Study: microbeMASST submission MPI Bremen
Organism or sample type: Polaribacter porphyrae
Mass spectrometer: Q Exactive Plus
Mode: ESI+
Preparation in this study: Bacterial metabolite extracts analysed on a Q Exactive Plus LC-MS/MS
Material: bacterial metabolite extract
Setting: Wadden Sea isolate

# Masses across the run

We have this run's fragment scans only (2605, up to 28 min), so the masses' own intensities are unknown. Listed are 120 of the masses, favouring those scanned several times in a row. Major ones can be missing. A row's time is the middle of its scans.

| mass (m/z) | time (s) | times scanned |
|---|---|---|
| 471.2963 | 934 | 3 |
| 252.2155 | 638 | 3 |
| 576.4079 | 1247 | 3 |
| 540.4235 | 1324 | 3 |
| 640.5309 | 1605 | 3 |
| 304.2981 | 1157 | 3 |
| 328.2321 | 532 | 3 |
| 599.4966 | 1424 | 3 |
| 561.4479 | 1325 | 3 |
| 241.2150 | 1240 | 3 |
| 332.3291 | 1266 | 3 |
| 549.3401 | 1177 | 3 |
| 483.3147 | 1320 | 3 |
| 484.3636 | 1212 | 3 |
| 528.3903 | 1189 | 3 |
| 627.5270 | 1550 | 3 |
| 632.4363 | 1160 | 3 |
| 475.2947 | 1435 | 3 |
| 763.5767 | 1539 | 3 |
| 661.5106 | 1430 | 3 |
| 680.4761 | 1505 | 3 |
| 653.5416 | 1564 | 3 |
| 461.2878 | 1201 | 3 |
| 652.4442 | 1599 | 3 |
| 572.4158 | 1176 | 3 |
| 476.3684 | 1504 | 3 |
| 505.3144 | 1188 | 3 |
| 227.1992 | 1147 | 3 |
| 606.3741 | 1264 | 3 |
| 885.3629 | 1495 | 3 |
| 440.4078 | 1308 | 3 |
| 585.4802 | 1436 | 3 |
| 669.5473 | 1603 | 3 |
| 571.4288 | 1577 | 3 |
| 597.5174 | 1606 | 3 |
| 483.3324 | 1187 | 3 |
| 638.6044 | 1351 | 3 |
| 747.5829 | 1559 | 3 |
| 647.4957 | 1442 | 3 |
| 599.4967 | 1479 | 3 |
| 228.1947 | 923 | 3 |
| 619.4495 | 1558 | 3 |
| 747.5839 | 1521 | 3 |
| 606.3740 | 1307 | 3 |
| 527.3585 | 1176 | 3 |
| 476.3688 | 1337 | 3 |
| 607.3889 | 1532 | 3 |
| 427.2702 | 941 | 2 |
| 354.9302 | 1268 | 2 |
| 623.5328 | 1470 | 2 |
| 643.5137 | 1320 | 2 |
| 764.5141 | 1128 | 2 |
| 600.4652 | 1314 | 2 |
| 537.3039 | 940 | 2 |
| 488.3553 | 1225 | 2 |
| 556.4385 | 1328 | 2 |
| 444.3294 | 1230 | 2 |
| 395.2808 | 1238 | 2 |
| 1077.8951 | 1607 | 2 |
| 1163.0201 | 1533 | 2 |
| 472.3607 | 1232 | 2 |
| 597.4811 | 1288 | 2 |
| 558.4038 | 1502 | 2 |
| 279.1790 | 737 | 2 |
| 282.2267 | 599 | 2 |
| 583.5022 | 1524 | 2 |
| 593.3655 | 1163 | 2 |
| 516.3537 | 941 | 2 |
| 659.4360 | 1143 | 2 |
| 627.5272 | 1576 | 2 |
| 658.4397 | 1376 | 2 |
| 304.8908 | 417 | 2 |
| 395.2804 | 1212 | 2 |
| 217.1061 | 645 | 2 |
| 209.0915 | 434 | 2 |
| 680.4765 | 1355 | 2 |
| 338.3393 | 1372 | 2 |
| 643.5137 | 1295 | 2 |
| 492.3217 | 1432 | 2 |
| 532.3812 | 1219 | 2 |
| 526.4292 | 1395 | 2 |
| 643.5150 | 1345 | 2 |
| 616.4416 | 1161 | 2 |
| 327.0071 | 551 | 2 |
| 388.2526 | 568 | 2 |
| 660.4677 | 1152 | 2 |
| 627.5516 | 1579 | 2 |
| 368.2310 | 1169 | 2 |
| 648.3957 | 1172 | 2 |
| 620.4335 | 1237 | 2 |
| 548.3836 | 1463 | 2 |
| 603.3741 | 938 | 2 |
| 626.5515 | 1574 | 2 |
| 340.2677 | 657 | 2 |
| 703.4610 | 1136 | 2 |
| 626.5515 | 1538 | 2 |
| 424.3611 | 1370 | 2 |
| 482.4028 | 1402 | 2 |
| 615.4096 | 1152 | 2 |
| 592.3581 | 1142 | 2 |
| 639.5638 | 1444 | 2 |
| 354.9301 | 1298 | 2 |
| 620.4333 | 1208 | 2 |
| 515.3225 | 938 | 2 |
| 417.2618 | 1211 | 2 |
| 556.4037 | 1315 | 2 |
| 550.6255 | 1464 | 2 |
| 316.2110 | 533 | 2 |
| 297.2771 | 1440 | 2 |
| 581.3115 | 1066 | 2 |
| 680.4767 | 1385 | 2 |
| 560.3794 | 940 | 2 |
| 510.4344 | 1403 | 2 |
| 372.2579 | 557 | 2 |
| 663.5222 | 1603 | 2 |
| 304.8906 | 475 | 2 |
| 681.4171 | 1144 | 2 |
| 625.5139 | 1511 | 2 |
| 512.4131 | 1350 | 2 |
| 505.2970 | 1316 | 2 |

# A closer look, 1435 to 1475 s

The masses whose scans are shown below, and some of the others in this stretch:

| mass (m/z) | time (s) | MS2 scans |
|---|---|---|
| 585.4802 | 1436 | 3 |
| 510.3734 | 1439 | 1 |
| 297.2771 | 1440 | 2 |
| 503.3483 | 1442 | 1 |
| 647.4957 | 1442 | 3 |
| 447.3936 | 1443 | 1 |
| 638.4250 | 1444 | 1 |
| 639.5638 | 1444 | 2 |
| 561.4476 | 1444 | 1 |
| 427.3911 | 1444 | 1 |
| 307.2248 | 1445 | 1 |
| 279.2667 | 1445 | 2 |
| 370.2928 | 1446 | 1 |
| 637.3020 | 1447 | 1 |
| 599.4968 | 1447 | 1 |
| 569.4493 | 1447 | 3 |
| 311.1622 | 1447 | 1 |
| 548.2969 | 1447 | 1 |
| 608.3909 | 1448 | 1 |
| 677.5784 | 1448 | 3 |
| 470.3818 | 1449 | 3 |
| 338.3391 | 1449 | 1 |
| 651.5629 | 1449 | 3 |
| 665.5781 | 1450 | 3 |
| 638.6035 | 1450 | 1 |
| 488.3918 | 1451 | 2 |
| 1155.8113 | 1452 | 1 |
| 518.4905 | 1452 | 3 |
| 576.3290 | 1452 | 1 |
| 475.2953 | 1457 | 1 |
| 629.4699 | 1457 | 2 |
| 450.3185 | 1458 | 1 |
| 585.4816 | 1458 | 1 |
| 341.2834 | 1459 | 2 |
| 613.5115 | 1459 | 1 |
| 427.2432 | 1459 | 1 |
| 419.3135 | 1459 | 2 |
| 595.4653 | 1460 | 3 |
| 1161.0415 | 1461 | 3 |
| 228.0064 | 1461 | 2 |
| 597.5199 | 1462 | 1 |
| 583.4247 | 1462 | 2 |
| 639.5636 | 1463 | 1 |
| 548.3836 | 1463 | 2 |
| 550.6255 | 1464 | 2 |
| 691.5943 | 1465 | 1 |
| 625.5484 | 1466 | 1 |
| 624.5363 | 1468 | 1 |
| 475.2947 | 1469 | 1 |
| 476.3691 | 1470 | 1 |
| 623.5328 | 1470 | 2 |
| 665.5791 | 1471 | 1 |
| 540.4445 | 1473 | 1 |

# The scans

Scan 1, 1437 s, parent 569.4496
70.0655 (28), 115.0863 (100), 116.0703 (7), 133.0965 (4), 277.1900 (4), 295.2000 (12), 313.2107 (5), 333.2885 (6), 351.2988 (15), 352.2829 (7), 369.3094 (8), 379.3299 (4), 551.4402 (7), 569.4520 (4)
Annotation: Likely formula C32H60N2O6 ([M+H]+, ion C32H61N2O6+). Class: Carboxylic acids and derivatives.
Peaks: 569.4520: C32H61N2O6+ precursor; 551.4402: C32H59N2O5+ (H2O lost); 369.3094: C21H41N2O3+; 352.2829: C21H38NO3+; 351.2988: C21H39N2O2+; 333.2885: C21H37N2O+; 313.2107: C16H29N2O4+; 295.2000: C16H27N2O3+; 116.0703: C5H10NO2+; 115.0863: C5H11N2O+; 70.0655: C4H8N+

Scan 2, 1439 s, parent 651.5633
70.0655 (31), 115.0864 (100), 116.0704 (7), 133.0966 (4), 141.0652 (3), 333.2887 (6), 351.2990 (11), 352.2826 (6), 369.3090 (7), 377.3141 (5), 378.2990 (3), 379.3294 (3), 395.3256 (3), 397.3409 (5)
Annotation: Likely formula C39H74N2O5 ([M+H]+, ion C39H75N2O5+). Class: Carboxylic acids and derivatives.
Peaks: 397.3409: C23H45N2O3+; 351.2990: C21H39N2O2+; 333.2887: C21H37N2O+; 116.0704: C5H10NO2+; 115.0864: C5H11N2O+; 70.0655: C4H8N+
Chance of each structure for C39H74N2O5 [M+H]+: CCCCCCCCC=CCCCCCCCC(=O)OC(CCCCCCCCCCCCC)CC(=O)NC(CCCN)C(=O)O (in silico) (0.09); CCCCCCCCC=CCCCCCCCC(=O)OC(CCCCCCCC)CCCCCCC(=O)NC(CCCN)C(=O)O (0.07); other (0.84)

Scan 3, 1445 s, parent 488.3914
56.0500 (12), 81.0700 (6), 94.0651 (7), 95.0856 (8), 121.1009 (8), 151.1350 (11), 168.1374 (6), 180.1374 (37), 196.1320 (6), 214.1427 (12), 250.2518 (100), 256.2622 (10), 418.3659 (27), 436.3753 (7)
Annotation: Candidate ion formulas, none certain: C27H54NO6+ 0.70. If C27H54NO6+: assigned ions: 256.2622 C16H34NO+, 250.2518 C17H32N+, 214.1427 C11H20NO3+, 196.1320 C11H18NO2+, 180.1374 C11H18NO+, 168.1374 C10H18NO+, 121.1009 C9H13+, 95.0856 C7H11+, 81.0700 C6H9+.

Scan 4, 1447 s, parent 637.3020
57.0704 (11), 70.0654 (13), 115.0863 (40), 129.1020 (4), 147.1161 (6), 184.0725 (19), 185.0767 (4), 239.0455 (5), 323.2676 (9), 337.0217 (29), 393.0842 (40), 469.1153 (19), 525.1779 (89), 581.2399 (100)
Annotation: By mass alone: 147.1161 C11H15+, 115.0863 C5H11N2O+, 70.0654 C4H8N+.

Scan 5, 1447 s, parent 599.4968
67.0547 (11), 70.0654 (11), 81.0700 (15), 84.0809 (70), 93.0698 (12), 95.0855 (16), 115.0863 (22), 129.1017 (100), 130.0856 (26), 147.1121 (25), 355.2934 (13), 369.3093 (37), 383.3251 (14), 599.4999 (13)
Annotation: Ion formula probably C34H67N2O6+.
Peaks: 599.4999: C34H67N2O6+ precursor; 383.3251: C22H43N2O3+; 369.3093: C21H41N2O3+; 147.1121: C6H15N2O2+; 130.0856: C6H12NO2+; 129.1017: C6H13N2O+; 115.0863: C5H11N2O+; 95.0855: C7H11+; 93.0698: C7H9+; 84.0809: C5H10N+; 81.0700: C6H9+; 70.0654: C4H8N+; 67.0547: C5H7+

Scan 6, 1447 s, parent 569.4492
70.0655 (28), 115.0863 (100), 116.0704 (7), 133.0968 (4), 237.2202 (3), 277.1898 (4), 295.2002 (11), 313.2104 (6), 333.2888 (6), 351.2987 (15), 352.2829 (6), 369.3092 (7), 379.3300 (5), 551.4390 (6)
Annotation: Likely formula C32H60N2O6 ([M+H]+, ion C32H61N2O6+). Class: Carboxylic acids and derivatives.
Peaks: 551.4390: C32H59N2O5+ (H2O lost); 379.3300: C23H43N2O2+ (C9H18O4 lost); 369.3092: C21H41N2O3+; 352.2829: C21H38NO3+; 351.2987: C21H39N2O2+; 333.2888: C21H37N2O+; 295.2002: C16H27N2O3+; 116.0704: C5H10NO2+; 115.0863: C5H11N2O+; 70.0655: C4H8N+

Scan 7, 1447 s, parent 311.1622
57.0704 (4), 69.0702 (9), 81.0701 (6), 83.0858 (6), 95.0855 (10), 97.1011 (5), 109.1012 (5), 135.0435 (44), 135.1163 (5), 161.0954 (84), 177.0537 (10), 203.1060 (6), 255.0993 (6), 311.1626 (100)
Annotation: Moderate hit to Avobenzone, COc1ccc(C(=O)CC(=O)c2ccc(C(C)(C)C)cc2)cc1; C20H22O3 as [M+H]+. The formula is firmer than the structure.
Peaks: 311.1626: C20H23O3+ precursor; 203.1060: C13H15O2+ (C7H8O lost); 177.0537: C10H9O3+ (C10H14 lost); 161.0954: C11H13O+ (C9H10O2 lost); 135.1163: C10H15+ (C10H8O3 lost); 135.0435: C8H7O2+ (C12H16O lost); 109.1012: C8H13+; 97.1011: C7H13+; 95.0855: C7H11+

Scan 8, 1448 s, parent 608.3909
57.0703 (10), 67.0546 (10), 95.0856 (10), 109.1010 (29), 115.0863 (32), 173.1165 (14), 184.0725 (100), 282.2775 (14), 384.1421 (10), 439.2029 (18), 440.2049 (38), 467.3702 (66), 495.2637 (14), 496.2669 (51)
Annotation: The ion is C30H59NO9P+. Class: Glycerophospholipids.
Peaks: 496.2669: C22H43NO9P+ (C8H16 lost); 440.2049: C18H35NO9P+ (C12H24 lost); 384.1421: C14H27NO9P+; 184.0725: C5H15NO4P+; 173.1165: C9H17O3+; 109.1010: C8H13+; 95.0856: C7H11+; 67.0546: C5H7+; 57.0703: C4H9+

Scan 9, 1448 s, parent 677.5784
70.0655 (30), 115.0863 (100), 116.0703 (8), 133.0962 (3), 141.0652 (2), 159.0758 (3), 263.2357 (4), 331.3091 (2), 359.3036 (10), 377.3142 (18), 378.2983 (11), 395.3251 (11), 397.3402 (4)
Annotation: Likely formula C41H76N2O5 ([M+H]+, ion C41H77N2O5+). Class: Carboxylic acids and derivatives.
Peaks: 395.3251: C23H43N2O3+; 378.2983: C23H40NO3+; 377.3142: C23H41N2O2+; 263.2357: C18H31O+; 116.0703: C5H10NO2+; 115.0863: C5H11N2O+; 70.0655: C4H8N+
Chance of each structure for C41H76N2O5 [M+H]+: CCCCCCCCC=CCCCCCCCC(=O)OC(C=CCCCCCCCC)CCCCCCC(=O)NC(CCCN)C(=O)O (0.06); CCCCCCCCC=CCCCCCCCC(=O)OC(CCCCCC=CCCCCCCCC)CC(=O)NC(CCCN)C(=O)O (in silico) (0.05); other (0.89)

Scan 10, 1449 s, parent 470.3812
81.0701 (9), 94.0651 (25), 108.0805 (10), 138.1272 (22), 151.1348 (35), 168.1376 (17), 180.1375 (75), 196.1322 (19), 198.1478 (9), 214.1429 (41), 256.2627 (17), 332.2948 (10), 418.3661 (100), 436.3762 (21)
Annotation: Ion formula probably C27H52NO5+.
Peaks: 256.2627: C16H34NO+; 214.1429: C11H20NO3+; 198.1478: C11H20NO2+; 196.1322: C11H18NO2+; 180.1375: C11H18NO+; 168.1376: C10H18NO+; 138.1272: C9H16N+; 108.0805: C7H10N+; 94.0651: C6H8N+; 81.0701: C6H9+

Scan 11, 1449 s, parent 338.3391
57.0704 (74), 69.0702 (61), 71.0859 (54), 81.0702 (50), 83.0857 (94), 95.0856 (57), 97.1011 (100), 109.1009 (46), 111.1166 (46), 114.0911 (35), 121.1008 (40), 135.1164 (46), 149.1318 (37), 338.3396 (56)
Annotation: Likely formula C22H43NO ([M+H]+, ion C22H44NO+). Class: Fatty Acyls.
Peaks: 338.3396: C22H44NO+ precursor; 149.1318: C11H17+; 135.1164: C10H15+; 121.1008: C9H13+; 114.0911: C6H12NO+; 111.1166: C8H15+; 109.1009: C8H13+; 97.1011: C7H13+; 95.0856: C7H11+; 83.0857: C6H11+; 81.0702: C6H9+; 71.0859: C5H11+; 69.0702: C5H9+; 57.0704: C4H9+

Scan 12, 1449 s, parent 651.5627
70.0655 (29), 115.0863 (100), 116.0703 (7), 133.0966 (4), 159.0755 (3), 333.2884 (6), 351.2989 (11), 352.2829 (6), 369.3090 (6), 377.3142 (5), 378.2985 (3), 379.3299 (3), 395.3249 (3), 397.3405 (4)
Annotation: Likely formula C39H74N2O5 ([M+H]+, ion C39H75N2O5+). Class: Carboxylic acids and derivatives.
Peaks: 377.3142: C23H41N2O2+; 352.2829: C21H38NO3+; 351.2989: C21H39N2O2+; 333.2884: C21H37N2O+; 116.0703: C5H10NO2+; 115.0863: C5H11N2O+; 70.0655: C4H8N+
Chance of each structure for C39H74N2O5 [M+H]+: CCCCCCCCC=CCCCCCCCC(=O)OC(CCCCCCCCCCCCC)CC(=O)NC(CCCN)C(=O)O (in silico) (0.09); CCCCCCCCC=CCCCCCCCC(=O)OC(CCCCCCCC)CCCCCCC(=O)NC(CCCN)C(=O)O (0.07); other (0.84)

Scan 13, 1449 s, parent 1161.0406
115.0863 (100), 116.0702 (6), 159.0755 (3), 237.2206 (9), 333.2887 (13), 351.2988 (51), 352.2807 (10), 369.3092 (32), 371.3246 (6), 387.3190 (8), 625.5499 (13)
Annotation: By mass alone: 116.0702 C5H10NO2+, 115.0863 C5H11N2O+.

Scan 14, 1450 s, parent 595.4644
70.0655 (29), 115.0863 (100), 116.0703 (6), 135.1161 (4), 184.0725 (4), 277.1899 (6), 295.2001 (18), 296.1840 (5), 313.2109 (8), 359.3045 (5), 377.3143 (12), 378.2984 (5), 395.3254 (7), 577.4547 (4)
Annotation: Likely formula C34H62N2O6 ([M+H]+, ion C34H63N2O6+).
Peaks: 577.4547: C34H61N2O5+ (H2O lost); 395.3254: C23H43N2O3+; 378.2984: C23H40NO3+; 377.3143: C23H41N2O2+; 359.3045: C23H39N2O+; 313.2109: C16H29N2O4+; 295.2001: C16H27N2O3+; 277.1899: C16H25N2O2+; 135.1161: C10H15+; 116.0703: C5H10NO2+; 115.0863: C5H11N2O+; 70.0655: C4H8N+

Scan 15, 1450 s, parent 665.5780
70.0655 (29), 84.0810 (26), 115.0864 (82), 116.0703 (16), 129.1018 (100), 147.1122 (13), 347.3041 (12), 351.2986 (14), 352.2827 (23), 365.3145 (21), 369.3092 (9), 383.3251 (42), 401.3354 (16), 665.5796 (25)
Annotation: Likely formula C40H76N2O5 ([M+H]+, ion C40H77N2O5+). Class: Carboxylic acids and derivatives.
Peaks: 665.5796: C40H77N2O5+ precursor; 401.3354: C22H45N2O4+; 383.3251: C22H43N2O3+; 369.3092: C21H41N2O3+; 365.3145: C22H41N2O2+; 352.2827: C21H38NO3+; 347.3041: C22H39N2O+; 147.1122: C6H15N2O2+; 129.1018: C6H13N2O+; 116.0703: C5H10NO2+; 115.0864: C5H11N2O+; 84.0810: C5H10N+; 70.0655: C4H8N+
Chance of each structure for C40H76N2O5 [M+H]+: CCCCCCCCC=CCCCCCCCC(=O)OC(CCCCCCCC)CCCCCCCC(=O)NC(CCCN)C(=O)O (0.07); CCCCCCCCCCCCCC(CC(=O)NC(CCCN)C(=O)O)OC(=O)CCCCCCCCCC1CC1CCCCCC (0.06); CCCCCCCCC=CCCCCCCCC(=O)OC(CCCCCCCCCCCCCC)CC(=O)NC(CCCN)C(=O)O (in silico) (0.06); other (0.81)

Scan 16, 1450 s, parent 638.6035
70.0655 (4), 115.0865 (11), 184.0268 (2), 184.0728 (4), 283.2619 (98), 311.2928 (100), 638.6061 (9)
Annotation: The ion is C40H80NO4+.
Peaks: 638.6061: C40H80NO4+ precursor; 311.2928: C20H39O2+; 283.2619: C18H35O2+

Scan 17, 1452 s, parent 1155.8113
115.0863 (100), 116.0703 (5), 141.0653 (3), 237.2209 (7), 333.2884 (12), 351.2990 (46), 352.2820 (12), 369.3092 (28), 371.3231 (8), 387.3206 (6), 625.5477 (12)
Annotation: By mass alone: 116.0703 C5H10NO2+, 115.0863 C5H11N2O+.

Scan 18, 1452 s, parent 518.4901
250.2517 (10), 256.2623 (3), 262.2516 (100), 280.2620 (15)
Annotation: The ion is C34H64NO2+.
Peaks: 280.2620: C18H34NO+; 262.2516: C18H32N+; 250.2517: C17H32N+

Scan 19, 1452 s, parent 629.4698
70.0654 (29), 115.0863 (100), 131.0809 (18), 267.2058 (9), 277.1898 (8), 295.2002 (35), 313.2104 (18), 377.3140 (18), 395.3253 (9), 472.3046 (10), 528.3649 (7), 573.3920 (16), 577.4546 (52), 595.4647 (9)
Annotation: Ion formula probably C34H65N2O8+. Class: Carboxylic acids and derivatives.
Peaks: 395.3253: C23H43N2O3+; 295.2002: C16H27N2O3+; 277.1898: C16H25N2O2+; 267.2058: C15H27N2O2+; 131.0809: C5H11N2O2+; 115.0863: C5H11N2O+; 70.0654: C4H8N+

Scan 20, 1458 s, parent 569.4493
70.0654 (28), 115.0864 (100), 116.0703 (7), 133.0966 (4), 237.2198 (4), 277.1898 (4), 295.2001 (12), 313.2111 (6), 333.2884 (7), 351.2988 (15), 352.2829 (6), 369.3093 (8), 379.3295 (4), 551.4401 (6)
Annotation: Likely formula C32H60N2O6 ([M+H]+, ion C32H61N2O6+). Class: Carboxylic acids and derivatives.
Peaks: 551.4401: C32H59N2O5+ (H2O lost); 369.3093: C21H41N2O3+; 352.2829: C21H38NO3+; 351.2988: C21H39N2O2+; 333.2884: C21H37N2O+; 313.2111: C16H29N2O4+; 295.2001: C16H27N2O3+; 116.0703: C5H10NO2+; 115.0864: C5H11N2O+; 70.0654: C4H8N+

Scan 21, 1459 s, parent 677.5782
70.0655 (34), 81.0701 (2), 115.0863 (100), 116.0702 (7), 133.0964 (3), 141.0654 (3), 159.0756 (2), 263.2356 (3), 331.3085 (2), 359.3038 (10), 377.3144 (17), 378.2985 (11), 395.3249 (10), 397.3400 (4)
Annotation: Likely formula C41H76N2O5 ([M+H]+, ion C41H77N2O5+).
Peaks: 395.3249: C23H43N2O3+; 378.2985: C23H40NO3+; 377.3144: C23H41N2O2+; 359.3038: C23H39N2O+; 116.0702: C5H10NO2+; 115.0863: C5H11N2O+; 70.0655: C4H8N+
Chance of each structure for C41H76N2O5 [M+H]+: CCCCCCCCC=CCCCCCCCC(=O)OC(C=CCCCCCCCC)CCCCCCC(=O)NC(CCCN)C(=O)O (0.06); CCCCCCCCC=CCCCCCCCC(=O)OC(CCCCCC=CCCCCCCCC)CC(=O)NC(CCCN)C(=O)O (in silico) (0.05); other (0.89)

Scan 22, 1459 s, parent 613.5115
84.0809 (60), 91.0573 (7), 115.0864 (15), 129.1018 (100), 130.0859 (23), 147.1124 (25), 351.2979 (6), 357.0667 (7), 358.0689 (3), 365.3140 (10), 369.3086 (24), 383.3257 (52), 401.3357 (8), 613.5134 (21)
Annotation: Likely formula C35H68N2O6 ([M+H]+, ion C35H69N2O6+). Class: Carboxylic acids and derivatives.
Peaks: 613.5134: C35H69N2O6+ precursor; 401.3357: C22H45N2O4+; 383.3257: C22H43N2O3+; 147.1124: C6H15N2O2+; 130.0859: C6H12NO2+; 129.1018: C6H13N2O+; 115.0864: C5H11N2O+; 84.0809: C5H10N+

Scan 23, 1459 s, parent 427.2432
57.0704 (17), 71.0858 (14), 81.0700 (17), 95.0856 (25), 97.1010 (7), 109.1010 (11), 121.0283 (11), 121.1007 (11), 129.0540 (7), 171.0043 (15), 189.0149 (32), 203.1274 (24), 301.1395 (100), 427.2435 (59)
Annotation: Likely formula C24H36O5 ([M+Na]+, ion C24H36NaO5+).
Peaks: 427.2435: C24H36NaO5+ precursor; 301.1395: C16H22NaO4+ (C8H14O lost); 203.1274: C10H19O4+; 189.0149: C8H6NaO4+; 129.0540: C6H9O3+; 121.1007: C9H13+; 121.0283: C7H5O2+; 109.1010: C8H13+; 97.1010: C7H13+; 95.0856: C7H11+; 81.0700: C6H9+; 71.0858: C5H11+; 57.0704: C4H9+
Chance of each structure for C24H36O5 [M+Na]+: 2-O-octanoyl 1-O-octyl benzene-1,2-dicarboxylate, CCCCCCCCOC(=O)c1ccccc1C(=O)OC(=O)CCCCCCC (0.28); other (0.72)

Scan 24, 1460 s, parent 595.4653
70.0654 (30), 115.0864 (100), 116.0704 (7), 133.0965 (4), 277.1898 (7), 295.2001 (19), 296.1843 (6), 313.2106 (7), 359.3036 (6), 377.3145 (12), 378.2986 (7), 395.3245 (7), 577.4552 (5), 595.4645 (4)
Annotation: Likely formula C34H62N2O6 ([M+H]+, ion C34H63N2O6+).
Peaks: 595.4645: C34H63N2O6+ precursor; 577.4552: C34H61N2O5+ (H2O lost); 378.2986: C23H40NO3+; 377.3145: C23H41N2O2+; 313.2106: C16H29N2O4+; 296.1843: C16H26NO4+; 295.2001: C16H27N2O3+; 277.1898: C16H25N2O2+; 116.0704: C5H10NO2+; 115.0864: C5H11N2O+; 70.0654: C4H8N+

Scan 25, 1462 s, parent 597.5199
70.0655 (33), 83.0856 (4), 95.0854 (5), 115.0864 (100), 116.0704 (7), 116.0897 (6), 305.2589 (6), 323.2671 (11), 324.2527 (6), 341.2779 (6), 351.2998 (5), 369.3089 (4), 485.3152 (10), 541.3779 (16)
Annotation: Likely formula C35H68N2O5 ([M+H]+, ion C35H69N2O5+).
Peaks: 351.2998: C21H39N2O2+; 324.2527: C19H34NO3+; 305.2589: C19H33N2O+; 116.0704: C5H10NO2+; 115.0864: C5H11N2O+; 95.0854: C7H11+; 83.0856: C6H11+; 70.0655: C4H8N+
Chance of each structure for C35H68N2O5 [M+H]+: CCCCCCCCCCCCCCCC(=O)OC(CCCCCCCCCCC)CC(=O)NC(CCCN)C(=O)O (in silico) (0.17); CCCCCCCCCCCCCCCC(=O)OC(CCCCCC)CCCCCCC(=O)NC(CCCN)C(=O)O (0.13); other (0.70)

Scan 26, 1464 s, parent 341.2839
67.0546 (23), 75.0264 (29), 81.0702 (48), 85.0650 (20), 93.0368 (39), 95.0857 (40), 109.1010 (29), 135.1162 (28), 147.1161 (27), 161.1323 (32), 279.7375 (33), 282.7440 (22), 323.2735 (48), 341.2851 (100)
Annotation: Ion formula probably C24H37O+.
Peaks: 341.2851: C24H37O+ precursor; 323.2735: C24H35+ (H2O lost); 161.1323: C12H17+ (C12H20O lost); 147.1161: C11H15+ (C13H22O lost); 135.1162: C10H15+; 109.1010: C8H13+; 95.0857: C7H11+; 85.0650: C5H9O+; 81.0702: C6H9+; 67.0546: C5H7+

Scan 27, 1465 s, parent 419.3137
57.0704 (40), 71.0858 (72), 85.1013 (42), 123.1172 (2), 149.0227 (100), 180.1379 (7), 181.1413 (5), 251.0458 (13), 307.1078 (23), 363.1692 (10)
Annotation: Candidate ion formulas, none certain: C26H43O4+ 0.77. If right, neutral C26H42O4, [M+H]+. If C26H43O4+: fragments: 149.0227 C8H5O3+, 85.1013 C6H13+, 71.0858 C5H11+, 57.0704 C4H9+. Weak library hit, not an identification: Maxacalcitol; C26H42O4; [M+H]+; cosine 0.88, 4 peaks.

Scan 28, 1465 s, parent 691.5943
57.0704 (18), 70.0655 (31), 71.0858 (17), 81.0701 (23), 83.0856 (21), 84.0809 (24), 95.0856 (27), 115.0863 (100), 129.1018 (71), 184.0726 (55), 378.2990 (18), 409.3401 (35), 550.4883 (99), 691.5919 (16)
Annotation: By mass alone: 129.1018 C6H13N2O+, 115.0863 C5H11N2O+, 95.0856 C7H11+, 84.0809 C5H10N+, 83.0856 C6H11+, 81.0701 C6H9+, 71.0858 C5H11+, 70.0655 C4H8N+. Often a marker: 84.0809 (lysine or pipecolate immonium), 70.0655 (proline immonium); isomers are possible.

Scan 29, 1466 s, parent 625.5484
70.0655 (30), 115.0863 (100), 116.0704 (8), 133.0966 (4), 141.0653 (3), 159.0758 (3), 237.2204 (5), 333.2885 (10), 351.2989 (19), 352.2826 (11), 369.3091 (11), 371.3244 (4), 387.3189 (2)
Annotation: Tentatively CCCCCCCCCCCCCCCC(=O)OC(CCCCCCCCCCCCC)CC(=O)NC(CCCN)C(=O)O or a related isomer (C37H72N2O5, [M+H]+). Class: Carboxylic acids and derivatives.
Peaks: 351.2989: C21H39N2O2+; 333.2885: C21H37N2O+; 237.2204: C16H29O+; 116.0704: C5H10NO2+; 115.0863: C5H11N2O+; 70.0655: C4H8N+
Chance of each structure for C37H72N2O5 [M+H]+: CCCCCCCCCCCCCCCC(=O)OC(CCCCCCCCCCCCC)CC(=O)NC(CCCN)C(=O)O (0.42); CCCCCCCCCCCCCCCC(=O)OC(CCCCCCCC)CCCCCCC(=O)NC(CCCN)C(=O)O (0.04); other (0.54)

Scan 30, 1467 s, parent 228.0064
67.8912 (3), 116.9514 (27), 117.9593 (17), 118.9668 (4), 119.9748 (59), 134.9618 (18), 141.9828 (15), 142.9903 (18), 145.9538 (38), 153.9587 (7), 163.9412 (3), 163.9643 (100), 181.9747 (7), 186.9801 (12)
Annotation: Likely inorganic or metal-containing ion.

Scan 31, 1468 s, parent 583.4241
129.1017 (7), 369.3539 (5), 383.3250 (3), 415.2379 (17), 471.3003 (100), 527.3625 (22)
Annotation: Likely formula C37H59O3P ([M+H]+, ion C37H60O3P+). Class: Benzene and substituted derivatives.
Peaks: 527.3625: C33H52O3P+ (C4H8 lost); 471.3003: C29H44O3P+ (C8H16 lost); 415.2379: C25H36O3P+ (C12H24 lost)
Chance of each structure for C37H59O3P [M+H]+: CCCCC(CC)COP1Oc2c(cc(C(C)(C)C)cc2C(C)(C)C)Cc2cc(C(C)(C)C)cc(C(C)(C)C)c2O1 (0.19); CCCCCCCCOP1Oc2c(cc(C(C)(C)C)cc2C(C)(C)C)Cc2cc(C(C)(C)C)cc(C(C)(C)C)c2O1 (0.11); CCCCCCCCOc1c(C(C)(C)C)cc(C(C)(C)C)c2c1Cc1cc(C(C)(C)C)cc(C(C)(C)C)c1OPO2 (0.03); other (0.67)

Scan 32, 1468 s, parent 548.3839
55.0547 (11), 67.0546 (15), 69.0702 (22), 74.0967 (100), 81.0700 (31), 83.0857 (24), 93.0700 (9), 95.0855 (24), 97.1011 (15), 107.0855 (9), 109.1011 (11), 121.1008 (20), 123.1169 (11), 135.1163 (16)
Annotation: By mass alone: 135.1163 C10H15+, 123.1169 C9H15+, 121.1008 C9H13+, 109.1011 C8H13+, 107.0855 C8H11+, 97.1011 C7H13+, 95.0855 C7H11+, 93.0700 C7H9+, 83.0857 C6H11+, 81.0700 C6H9+, 74.0967 C4H12N+, 69.0702 C5H9+, 67.0546 C5H7+. Candidate ion formulas, none certain: C32H55NO4P+ 0.13.

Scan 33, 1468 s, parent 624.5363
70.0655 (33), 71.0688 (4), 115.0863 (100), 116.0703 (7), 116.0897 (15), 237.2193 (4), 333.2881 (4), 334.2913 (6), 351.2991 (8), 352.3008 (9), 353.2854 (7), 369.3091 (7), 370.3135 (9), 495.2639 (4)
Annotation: Likely formula C37H70N2O5 ([M+H]+, ion C37H71N2O5+). Class: Carboxylic acids and derivatives. The selected precursor is its M+1 isotope peak.

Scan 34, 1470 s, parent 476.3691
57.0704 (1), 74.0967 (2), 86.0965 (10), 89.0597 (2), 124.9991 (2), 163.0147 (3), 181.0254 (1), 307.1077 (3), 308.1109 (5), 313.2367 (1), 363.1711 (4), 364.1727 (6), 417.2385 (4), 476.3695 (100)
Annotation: Ion formula probably C27H51NNaO4+. Another ion of the same compound would help confirm this.

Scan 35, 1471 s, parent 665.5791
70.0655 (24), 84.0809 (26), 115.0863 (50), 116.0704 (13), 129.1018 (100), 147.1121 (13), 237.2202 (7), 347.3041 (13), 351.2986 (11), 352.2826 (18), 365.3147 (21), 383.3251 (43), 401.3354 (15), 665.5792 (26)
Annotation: Likely formula C40H76N2O5 ([M+H]+, ion C40H77N2O5+). Class: Carboxylic acids and derivatives.
Peaks: 665.5792: C40H77N2O5+ precursor; 401.3354: C22H45N2O4+; 383.3251: C22H43N2O3+; 365.3147: C22H41N2O2+; 347.3041: C22H39N2O+; 237.2202: C16H29O+; 147.1121: C6H15N2O2+; 129.1018: C6H13N2O+; 116.0704: C5H10NO2+; 115.0863: C5H11N2O+; 84.0809: C5H10N+; 70.0655: C4H8N+
Chance of each structure for C40H76N2O5 [M+H]+: CCCCCCCCC=CCCCCCCCC(=O)OC(CCCCCCCC)CCCCCCCC(=O)NC(CCCN)C(=O)O (0.07); CCCCCCCCCCCCCC(CC(=O)NC(CCCN)C(=O)O)OC(=O)CCCCCCCCCC1CC1CCCCCC (0.06); CCCCCCCCC=CCCCCCCCC(=O)OC(CCCCCCCCCCCCCC)CC(=O)NC(CCCN)C(=O)O (in silico) (0.06); other (0.81)

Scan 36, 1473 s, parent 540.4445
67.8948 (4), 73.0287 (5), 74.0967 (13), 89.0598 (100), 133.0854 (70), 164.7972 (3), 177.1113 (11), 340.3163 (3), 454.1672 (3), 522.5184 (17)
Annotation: Likely formula C28H58O8 ([M+NH4]+, ion C28H62NO8+). Class: Organooxygen compounds.
Peaks: 73.0287: C3H5O2+
Chance of each structure for C28H58O8 [M+NH4]+: CCCCCCCCCCCCCCOCCOCCOCCOCCOCCOCCOCCO (0.38); CCCCCCCCCCCCC(C)OCCOCCOCCOCCOCCOCCOCCO (in silico) (0.08); other (0.54)

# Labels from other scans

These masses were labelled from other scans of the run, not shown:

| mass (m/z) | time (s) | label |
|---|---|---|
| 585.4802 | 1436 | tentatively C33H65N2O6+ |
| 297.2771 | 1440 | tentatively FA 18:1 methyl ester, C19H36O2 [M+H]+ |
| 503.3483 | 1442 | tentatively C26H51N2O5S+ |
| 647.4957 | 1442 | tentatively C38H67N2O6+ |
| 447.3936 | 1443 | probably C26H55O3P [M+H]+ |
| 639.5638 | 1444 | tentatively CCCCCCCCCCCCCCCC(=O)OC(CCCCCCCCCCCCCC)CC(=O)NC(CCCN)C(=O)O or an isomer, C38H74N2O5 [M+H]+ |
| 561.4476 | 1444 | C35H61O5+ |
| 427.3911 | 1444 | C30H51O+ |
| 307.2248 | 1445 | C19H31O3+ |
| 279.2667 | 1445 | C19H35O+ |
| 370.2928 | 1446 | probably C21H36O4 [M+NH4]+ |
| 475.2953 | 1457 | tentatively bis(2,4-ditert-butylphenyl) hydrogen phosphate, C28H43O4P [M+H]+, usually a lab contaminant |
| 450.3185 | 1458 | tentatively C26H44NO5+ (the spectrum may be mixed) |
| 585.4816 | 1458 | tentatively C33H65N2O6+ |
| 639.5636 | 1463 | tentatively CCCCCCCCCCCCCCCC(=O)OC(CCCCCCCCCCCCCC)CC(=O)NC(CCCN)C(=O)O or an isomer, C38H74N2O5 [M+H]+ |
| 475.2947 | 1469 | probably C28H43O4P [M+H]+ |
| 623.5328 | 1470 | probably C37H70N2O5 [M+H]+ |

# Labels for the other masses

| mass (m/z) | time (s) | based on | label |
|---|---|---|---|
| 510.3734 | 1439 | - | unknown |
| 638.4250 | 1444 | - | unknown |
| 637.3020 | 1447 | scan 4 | unknown |
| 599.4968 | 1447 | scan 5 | tentatively C34H67N2O6+ |
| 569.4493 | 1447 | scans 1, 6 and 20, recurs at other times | probably C32H60N2O6 [M+H]+ (perhaps background, or a peak's tail) |
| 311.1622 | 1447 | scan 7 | tentatively Avobenzone or an isomer, C20H22O3 [M+H]+ |
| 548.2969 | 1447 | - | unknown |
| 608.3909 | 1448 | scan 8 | C30H59NO9P+ |
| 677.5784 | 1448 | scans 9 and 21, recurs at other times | probably C41H76N2O5 [M+H]+ (perhaps background, or a peak's tail) |
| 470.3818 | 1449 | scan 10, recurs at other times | tentatively C27H52NO5+ (perhaps background, or a peak's tail) |
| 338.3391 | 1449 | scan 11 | probably C22H43NO [M+H]+ |
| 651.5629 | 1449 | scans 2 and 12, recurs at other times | probably C39H74N2O5 [M+H]+ (perhaps background, or a peak's tail) |
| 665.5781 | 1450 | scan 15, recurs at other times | probably C40H76N2O5 [M+H]+ (perhaps background, or a peak's tail) |
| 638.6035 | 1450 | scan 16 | C40H80NO4+ |
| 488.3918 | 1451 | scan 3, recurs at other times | unknown (perhaps background, or a peak's tail) |
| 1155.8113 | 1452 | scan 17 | unknown |
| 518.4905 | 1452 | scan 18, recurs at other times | C34H64NO2+ (perhaps background, or a peak's tail) |
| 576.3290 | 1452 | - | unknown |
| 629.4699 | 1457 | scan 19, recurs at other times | tentatively C34H65N2O8+ (perhaps background, or a peak's tail) |
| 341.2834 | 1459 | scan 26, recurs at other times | tentatively C24H37O+ (perhaps background, or a peak's tail) |
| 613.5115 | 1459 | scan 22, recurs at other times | probably C35H68N2O6 [M+H]+ (perhaps background, or a peak's tail) |
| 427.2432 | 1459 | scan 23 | probably C24H36O5 [M+Na]+ |
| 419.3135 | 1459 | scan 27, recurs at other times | unknown (perhaps background, or a peak's tail) |
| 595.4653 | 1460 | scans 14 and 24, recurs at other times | probably C34H62N2O6 [M+H]+ (perhaps background, or a peak's tail) |
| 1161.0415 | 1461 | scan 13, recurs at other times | unknown (perhaps background, or a peak's tail) |
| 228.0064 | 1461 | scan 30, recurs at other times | probably an inorganic or metal-containing ion (perhaps background, or a peak's tail) |
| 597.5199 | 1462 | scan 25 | probably C35H68N2O5 [M+H]+ |
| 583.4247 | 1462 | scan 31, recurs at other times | probably C37H59O3P [M+H]+ (perhaps background, or a peak's tail) |
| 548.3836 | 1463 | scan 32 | unknown |
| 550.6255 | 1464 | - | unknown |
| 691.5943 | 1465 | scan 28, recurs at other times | unknown (perhaps background, or a peak's tail) |
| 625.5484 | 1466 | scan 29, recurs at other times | tentatively CCCCCCCCCCCCCCCC(=O)OC(CCCCCCCCCCCCC)CC(=O)NC(CCCN)C(=O)O or an isomer, C37H72N2O5 [M+H]+ (perhaps background, or a peak's tail) |
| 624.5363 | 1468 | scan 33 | perhaps an isotope peak of C37H71N2O5+ |
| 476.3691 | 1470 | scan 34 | tentatively C27H51NNaO4+ |
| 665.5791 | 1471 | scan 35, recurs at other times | probably C40H76N2O5 [M+H]+ (perhaps background, or a peak's tail) |
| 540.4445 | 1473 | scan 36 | probably C28H58O8 [M+NH4]+ |